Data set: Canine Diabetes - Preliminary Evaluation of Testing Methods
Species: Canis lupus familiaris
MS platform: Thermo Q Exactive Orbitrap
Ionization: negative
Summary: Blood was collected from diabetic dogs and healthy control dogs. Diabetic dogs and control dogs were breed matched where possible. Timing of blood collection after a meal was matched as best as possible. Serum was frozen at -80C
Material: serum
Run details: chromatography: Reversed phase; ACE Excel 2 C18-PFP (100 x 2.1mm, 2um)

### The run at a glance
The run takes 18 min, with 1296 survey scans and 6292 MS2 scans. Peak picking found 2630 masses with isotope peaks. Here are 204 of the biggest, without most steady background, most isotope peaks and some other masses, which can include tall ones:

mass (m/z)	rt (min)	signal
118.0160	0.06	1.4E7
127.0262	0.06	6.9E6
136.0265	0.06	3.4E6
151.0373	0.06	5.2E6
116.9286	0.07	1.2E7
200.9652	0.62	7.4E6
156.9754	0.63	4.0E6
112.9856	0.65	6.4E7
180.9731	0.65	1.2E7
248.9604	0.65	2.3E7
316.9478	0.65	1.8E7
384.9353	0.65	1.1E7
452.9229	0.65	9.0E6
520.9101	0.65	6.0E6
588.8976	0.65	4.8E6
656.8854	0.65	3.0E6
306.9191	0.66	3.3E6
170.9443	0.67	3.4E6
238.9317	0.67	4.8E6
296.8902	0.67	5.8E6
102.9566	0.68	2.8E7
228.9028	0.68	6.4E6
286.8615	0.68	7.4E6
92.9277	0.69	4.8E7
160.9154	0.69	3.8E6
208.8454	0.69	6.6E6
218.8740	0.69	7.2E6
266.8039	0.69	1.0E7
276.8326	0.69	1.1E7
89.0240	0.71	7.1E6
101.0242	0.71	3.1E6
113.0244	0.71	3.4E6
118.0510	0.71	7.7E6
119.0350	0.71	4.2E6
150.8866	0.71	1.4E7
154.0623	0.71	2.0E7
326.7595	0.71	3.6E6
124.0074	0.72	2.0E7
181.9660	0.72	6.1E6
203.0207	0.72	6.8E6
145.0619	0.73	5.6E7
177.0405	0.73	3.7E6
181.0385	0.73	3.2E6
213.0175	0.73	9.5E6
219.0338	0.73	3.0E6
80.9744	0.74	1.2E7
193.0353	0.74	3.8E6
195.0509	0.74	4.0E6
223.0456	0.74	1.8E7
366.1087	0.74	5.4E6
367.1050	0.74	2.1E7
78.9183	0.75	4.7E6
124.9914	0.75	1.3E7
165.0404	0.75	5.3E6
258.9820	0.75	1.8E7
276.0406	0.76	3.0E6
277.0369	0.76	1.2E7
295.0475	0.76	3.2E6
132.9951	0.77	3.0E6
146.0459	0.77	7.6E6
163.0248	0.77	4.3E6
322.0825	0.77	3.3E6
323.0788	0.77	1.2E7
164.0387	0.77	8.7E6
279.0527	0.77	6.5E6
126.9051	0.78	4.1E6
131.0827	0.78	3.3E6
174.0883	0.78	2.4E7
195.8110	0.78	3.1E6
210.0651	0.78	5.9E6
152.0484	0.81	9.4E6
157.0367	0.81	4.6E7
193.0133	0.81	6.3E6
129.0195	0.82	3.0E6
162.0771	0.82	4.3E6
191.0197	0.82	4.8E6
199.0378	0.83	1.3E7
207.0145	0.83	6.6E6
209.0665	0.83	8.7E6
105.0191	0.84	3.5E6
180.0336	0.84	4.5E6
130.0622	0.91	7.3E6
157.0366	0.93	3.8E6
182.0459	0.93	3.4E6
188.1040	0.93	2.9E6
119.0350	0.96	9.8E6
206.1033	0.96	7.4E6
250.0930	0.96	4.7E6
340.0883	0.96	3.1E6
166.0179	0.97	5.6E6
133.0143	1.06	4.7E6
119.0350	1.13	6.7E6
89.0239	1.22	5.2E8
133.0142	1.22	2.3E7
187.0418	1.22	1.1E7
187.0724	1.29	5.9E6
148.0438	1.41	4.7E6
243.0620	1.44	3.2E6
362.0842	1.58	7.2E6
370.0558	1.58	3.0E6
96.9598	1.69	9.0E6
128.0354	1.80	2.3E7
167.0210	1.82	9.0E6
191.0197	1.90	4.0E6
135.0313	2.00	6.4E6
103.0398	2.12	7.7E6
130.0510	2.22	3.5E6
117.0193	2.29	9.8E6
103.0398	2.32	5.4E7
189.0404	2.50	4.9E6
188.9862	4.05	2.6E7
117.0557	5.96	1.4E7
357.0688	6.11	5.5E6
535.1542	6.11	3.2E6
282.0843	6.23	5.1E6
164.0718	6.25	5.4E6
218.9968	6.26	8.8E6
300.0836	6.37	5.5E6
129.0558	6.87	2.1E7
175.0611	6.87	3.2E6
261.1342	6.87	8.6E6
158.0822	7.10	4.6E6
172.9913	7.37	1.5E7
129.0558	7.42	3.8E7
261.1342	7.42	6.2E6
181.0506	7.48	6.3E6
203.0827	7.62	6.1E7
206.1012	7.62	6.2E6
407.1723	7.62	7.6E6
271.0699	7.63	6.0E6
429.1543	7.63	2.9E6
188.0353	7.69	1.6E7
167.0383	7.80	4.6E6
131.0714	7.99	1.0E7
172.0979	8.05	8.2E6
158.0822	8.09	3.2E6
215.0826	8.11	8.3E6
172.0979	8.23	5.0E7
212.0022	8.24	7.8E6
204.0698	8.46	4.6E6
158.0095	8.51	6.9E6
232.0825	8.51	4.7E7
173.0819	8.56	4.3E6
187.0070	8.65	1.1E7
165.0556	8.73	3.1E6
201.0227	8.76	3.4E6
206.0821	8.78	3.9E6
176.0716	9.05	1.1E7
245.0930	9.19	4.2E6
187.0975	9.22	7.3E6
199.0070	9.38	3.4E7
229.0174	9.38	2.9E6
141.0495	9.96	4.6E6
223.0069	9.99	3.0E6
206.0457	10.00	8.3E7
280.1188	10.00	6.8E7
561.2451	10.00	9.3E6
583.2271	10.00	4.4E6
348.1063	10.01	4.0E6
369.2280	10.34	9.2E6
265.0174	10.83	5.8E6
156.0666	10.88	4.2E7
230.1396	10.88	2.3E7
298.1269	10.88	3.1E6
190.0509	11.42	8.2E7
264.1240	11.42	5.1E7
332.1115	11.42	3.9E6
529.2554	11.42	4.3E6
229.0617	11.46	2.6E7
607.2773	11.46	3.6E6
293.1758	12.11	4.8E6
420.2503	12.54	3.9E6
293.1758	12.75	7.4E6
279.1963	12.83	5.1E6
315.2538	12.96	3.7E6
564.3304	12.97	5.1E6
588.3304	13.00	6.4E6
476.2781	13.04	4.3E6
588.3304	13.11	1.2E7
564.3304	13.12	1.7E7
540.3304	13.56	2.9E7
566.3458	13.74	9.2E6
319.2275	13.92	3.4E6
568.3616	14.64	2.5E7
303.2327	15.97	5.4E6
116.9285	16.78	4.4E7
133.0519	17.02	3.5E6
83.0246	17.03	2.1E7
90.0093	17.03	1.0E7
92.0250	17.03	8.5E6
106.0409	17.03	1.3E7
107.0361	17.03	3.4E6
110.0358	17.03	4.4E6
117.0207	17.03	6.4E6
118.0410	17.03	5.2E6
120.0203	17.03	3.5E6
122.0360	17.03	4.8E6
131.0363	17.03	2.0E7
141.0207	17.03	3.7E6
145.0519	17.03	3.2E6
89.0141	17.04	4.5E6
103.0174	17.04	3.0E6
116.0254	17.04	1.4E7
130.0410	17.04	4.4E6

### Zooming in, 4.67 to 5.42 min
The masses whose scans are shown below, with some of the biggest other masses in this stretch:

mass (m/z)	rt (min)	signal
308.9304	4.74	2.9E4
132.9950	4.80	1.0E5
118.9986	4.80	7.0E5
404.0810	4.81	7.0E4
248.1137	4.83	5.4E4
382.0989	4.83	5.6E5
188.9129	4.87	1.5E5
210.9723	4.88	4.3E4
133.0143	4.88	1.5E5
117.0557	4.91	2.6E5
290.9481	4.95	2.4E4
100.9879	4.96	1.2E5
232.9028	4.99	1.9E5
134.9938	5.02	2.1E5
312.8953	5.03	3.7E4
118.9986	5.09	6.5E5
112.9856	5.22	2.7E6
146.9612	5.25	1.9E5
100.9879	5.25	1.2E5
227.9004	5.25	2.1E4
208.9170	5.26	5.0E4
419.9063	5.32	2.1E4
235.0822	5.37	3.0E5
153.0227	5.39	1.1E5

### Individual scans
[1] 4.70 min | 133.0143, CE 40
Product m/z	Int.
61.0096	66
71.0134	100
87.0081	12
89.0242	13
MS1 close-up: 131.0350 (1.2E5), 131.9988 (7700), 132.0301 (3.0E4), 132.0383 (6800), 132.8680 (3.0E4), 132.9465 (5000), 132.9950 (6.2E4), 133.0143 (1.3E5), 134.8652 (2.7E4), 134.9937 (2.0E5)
The ion is C4H5O5-. Confidence 1.00.
Peak assignments:
  71.0134 C3H3O2- (loss of CH2O3)
  87.0081 C3H3O3- (loss of CH2O2)
  89.0242 C3H5O3- (loss of CO2)

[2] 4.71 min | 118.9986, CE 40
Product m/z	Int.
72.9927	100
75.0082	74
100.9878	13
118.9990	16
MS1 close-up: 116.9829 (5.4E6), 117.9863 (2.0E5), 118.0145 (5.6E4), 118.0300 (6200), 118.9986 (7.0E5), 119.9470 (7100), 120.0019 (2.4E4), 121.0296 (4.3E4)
The ion is C3H3O5-. Confidence 1.00.
Peak assignments:
  72.9927 C2HO3- (loss of CH2O2)
  75.0082 C2H3O3- (loss of CO2)
  100.9878 C3HO4- (loss of H2O)
  118.9990 precursor

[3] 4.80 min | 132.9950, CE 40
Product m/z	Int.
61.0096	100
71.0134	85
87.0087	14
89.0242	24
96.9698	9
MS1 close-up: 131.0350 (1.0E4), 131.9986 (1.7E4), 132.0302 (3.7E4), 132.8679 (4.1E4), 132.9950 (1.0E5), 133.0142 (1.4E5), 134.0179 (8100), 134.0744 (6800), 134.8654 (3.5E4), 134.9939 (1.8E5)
Formula: undetermined. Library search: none. The spectrum may be mixed.

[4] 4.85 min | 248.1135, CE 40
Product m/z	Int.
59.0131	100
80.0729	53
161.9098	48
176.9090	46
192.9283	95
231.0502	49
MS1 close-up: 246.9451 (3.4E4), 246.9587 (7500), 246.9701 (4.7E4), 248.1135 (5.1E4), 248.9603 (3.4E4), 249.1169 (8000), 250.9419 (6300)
Tentative composition C10H18NO6-. A better scan would help confirm this. Much of the strong signal is not assigned to this ion.

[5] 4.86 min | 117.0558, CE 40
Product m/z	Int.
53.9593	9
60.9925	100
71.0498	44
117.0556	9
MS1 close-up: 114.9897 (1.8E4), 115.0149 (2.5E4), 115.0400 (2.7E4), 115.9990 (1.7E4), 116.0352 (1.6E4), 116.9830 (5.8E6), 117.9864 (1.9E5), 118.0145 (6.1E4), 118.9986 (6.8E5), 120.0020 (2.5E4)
The ion is C5H9O3-. Confidence 1.00.
Peak assignments:
  60.9925 CHO3- (loss of C4H8)
  71.0498 C4H7O- (loss of CH2O2)
  117.0556 precursor

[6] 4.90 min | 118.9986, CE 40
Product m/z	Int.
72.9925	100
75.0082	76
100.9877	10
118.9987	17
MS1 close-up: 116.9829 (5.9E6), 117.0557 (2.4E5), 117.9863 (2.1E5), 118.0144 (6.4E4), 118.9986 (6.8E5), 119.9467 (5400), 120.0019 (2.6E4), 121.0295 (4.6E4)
The ion is C3H3O5-. Confidence 1.00.
Peak assignments:
  72.9925 C2HO3- (loss of CH2O2)
  75.0082 C2H3O3- (loss of CO2)
  100.9877 C3HO4- (loss of H2O)
  118.9987 precursor

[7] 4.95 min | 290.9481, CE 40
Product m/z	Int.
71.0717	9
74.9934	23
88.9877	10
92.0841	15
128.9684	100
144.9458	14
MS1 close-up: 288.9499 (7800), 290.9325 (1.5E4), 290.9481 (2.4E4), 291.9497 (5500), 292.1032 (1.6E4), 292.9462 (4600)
Reads as inorganic or metal-containing ion. Confidence 0.80.

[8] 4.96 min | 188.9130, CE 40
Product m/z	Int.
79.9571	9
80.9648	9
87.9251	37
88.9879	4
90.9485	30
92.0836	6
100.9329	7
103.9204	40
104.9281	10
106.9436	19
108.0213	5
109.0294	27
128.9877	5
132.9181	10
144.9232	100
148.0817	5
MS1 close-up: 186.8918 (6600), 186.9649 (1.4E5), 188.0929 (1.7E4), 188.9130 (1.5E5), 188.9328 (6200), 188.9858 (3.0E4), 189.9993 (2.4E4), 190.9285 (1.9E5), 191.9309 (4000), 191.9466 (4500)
Reads as inorganic or metal-containing ion. Confidence 0.80.

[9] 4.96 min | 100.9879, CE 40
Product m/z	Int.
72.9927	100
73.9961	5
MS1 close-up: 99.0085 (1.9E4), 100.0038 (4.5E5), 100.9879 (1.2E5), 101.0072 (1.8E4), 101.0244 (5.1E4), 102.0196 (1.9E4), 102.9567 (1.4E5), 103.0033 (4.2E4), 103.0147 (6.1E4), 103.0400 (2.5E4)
Likely formula C3H2O4 ([M-H]-, ion C3HO4-). Confidence 0.93.
Ranked candidates:
  4-hydroxyoxetane-2,3-dione, O=C1OC(O)C1=O as [M-H]-, p=0.13
  2,3-Dioxopropanoic acid, O=CC(=O)C(=O)O as [M-H]-, p=0.09
  2,5,6-trioxatricyclo[2.1.1.01,4]hexan-3-ol, OC1OC23OC12O3 as [M-H]-, p=0.06
  formyl 2-oxoacetate, O=COC(=O)C=O as [M-H]-, p=0.04
  Tartronic acid, O=C(O)C(O)C(=O)O as [M-H-H2O]-, p=0.03
  other, p=0.65
Peak assignments:
  72.9927 C2HO3- (loss of CO)

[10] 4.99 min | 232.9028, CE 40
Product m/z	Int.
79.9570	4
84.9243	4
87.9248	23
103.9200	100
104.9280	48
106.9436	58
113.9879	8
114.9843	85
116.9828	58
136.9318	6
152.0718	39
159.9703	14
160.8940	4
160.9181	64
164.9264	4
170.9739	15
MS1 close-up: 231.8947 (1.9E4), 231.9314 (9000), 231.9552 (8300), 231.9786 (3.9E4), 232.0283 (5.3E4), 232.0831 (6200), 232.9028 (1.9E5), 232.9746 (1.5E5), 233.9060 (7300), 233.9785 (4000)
Reads as inorganic or metal-containing ion. Confidence 0.80.

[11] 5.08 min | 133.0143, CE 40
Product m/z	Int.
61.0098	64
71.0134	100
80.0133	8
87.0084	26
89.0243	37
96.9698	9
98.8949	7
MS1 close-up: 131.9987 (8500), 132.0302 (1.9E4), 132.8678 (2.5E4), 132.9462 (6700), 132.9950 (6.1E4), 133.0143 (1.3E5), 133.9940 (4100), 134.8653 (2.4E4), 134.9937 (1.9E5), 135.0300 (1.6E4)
The ion is C4H5O5-. Confidence 1.00.
Peak assignments:
  71.0134 C3H3O2- (loss of CH2O3)
  87.0084 C3H3O3- (loss of CH2O2)
  89.0243 C3H5O3- (loss of CO2)

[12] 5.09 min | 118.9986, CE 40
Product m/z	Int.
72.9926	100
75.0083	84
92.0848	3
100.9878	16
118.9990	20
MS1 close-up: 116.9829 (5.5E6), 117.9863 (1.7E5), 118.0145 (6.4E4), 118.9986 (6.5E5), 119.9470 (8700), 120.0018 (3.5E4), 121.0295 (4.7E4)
The ion is C3H3O5-. Confidence 1.00.
Peak assignments:
  72.9926 C2HO3- (loss of CH2O2)
  75.0083 C2H3O3- (loss of CO2)
  100.9878 C3HO4- (loss of H2O)
  118.9990 precursor

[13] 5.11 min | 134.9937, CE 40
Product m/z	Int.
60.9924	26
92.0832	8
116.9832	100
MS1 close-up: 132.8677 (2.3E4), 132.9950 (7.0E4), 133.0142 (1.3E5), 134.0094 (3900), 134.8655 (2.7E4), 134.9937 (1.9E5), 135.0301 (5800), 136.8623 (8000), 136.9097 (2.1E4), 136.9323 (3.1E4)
The ion is C3H3O6-. Another ion of the same compound would help confirm this. Confidence 0.91.
Peak assignments:
  60.9924 CHO3- (loss of C2H2O3)
  116.9832 C3HO5- (loss of H2O)

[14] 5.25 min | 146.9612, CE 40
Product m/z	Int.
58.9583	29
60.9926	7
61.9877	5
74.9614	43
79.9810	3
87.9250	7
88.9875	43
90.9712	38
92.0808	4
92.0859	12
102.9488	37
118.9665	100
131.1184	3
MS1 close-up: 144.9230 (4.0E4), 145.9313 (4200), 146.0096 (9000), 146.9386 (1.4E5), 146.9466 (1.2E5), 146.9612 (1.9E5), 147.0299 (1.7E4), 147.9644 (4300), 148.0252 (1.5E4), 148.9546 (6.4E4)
Reads as inorganic or metal-containing ion. Confidence 0.80. The spectrum may be mixed.

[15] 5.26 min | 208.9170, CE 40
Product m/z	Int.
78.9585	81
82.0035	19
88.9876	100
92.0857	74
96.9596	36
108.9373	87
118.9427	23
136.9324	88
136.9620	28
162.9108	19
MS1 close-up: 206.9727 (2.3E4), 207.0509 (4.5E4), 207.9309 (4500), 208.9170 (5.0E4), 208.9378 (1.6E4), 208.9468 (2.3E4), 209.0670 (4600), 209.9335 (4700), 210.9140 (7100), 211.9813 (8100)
Reads as inorganic or metal-containing ion. Confidence 0.80.

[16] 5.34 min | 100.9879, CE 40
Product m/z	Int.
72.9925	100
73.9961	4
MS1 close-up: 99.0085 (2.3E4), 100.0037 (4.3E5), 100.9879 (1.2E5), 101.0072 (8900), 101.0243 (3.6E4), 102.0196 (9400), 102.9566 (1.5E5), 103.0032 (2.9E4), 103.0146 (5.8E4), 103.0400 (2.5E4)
Likely formula C3H2O4 ([M-H]-, ion C3HO4-). Confidence 0.93.
Ranked candidates:
  4-hydroxyoxetane-2,3-dione, O=C1OC(O)C1=O as [M-H]-, p=0.13
  2,3-Dioxopropanoic acid, O=CC(=O)C(=O)O as [M-H]-, p=0.09
  2,5,6-trioxatricyclo[2.1.1.01,4]hexan-3-ol, OC1OC23OC12O3 as [M-H]-, p=0.06
  formyl 2-oxoacetate, O=COC(=O)C=O as [M-H]-, p=0.04
  Tartronic acid, O=C(O)C(O)C(=O)O as [M-H-H2O]-, p=0.03
  other, p=0.65
Peak assignments:
  72.9925 C2HO3- (loss of CO)

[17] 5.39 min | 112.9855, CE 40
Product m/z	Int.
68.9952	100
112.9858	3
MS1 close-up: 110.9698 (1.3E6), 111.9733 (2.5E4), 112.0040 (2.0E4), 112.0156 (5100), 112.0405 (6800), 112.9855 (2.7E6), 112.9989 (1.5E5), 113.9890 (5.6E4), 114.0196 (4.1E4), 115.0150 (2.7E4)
[M-H]- of C2HF3O2, probably Trifluoroacetic acid, O=C(O)C(F)(F)F. Confidence 0.77. Likely class: Carboxylic acids and derivatives. A better scan would help confirm this.
Ranked candidates for C2HF3O2 [M-H]-:
  Trifluoroacetic acid, O=C(O)C(F)(F)F, p=0.77
  other, p=0.23
Peak assignments:
  68.9952 CF3- (loss of CO2)
  112.9858 precursor

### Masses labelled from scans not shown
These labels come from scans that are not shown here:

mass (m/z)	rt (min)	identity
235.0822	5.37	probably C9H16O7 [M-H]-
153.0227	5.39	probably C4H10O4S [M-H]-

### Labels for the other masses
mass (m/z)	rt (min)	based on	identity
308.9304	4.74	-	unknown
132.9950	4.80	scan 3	unknown
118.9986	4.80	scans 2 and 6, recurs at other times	C3H3O5- (perhaps background, or a peak's tail)
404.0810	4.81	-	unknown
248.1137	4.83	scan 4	tentatively C10H18NO6- (the spectrum may be mixed)
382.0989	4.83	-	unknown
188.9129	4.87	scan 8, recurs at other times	probably an inorganic or metal-containing ion (perhaps background, or a peak's tail)
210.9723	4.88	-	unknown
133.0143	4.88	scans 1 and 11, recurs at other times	C4H5O5- (perhaps background, or a peak's tail)
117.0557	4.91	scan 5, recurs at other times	C5H9O3- (perhaps background, or a peak's tail)
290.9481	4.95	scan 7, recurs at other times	probably an inorganic or metal-containing ion (perhaps background, or a peak's tail)
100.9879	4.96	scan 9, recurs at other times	probably C3H2O4 [M-H]- (perhaps background, or a peak's tail)
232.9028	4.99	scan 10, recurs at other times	probably an inorganic or metal-containing ion (perhaps background, or a peak's tail)
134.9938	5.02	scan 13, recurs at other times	probably C3H3O6- (perhaps background, or a peak's tail)
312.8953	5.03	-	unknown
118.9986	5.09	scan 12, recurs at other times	C3H3O5- (perhaps background, or a peak's tail)
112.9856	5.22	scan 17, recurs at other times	likely Trifluoroacetic acid, C2HF3O2 [M-H]-, usually a lab contaminant (perhaps background, or a peak's tail)
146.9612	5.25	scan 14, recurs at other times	probably an inorganic or metal-containing ion (perhaps background, or a peak's tail)
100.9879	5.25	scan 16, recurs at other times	probably C3H2O4 [M-H]- (perhaps background, or a peak's tail)
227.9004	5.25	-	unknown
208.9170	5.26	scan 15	probably an inorganic or metal-containing ion
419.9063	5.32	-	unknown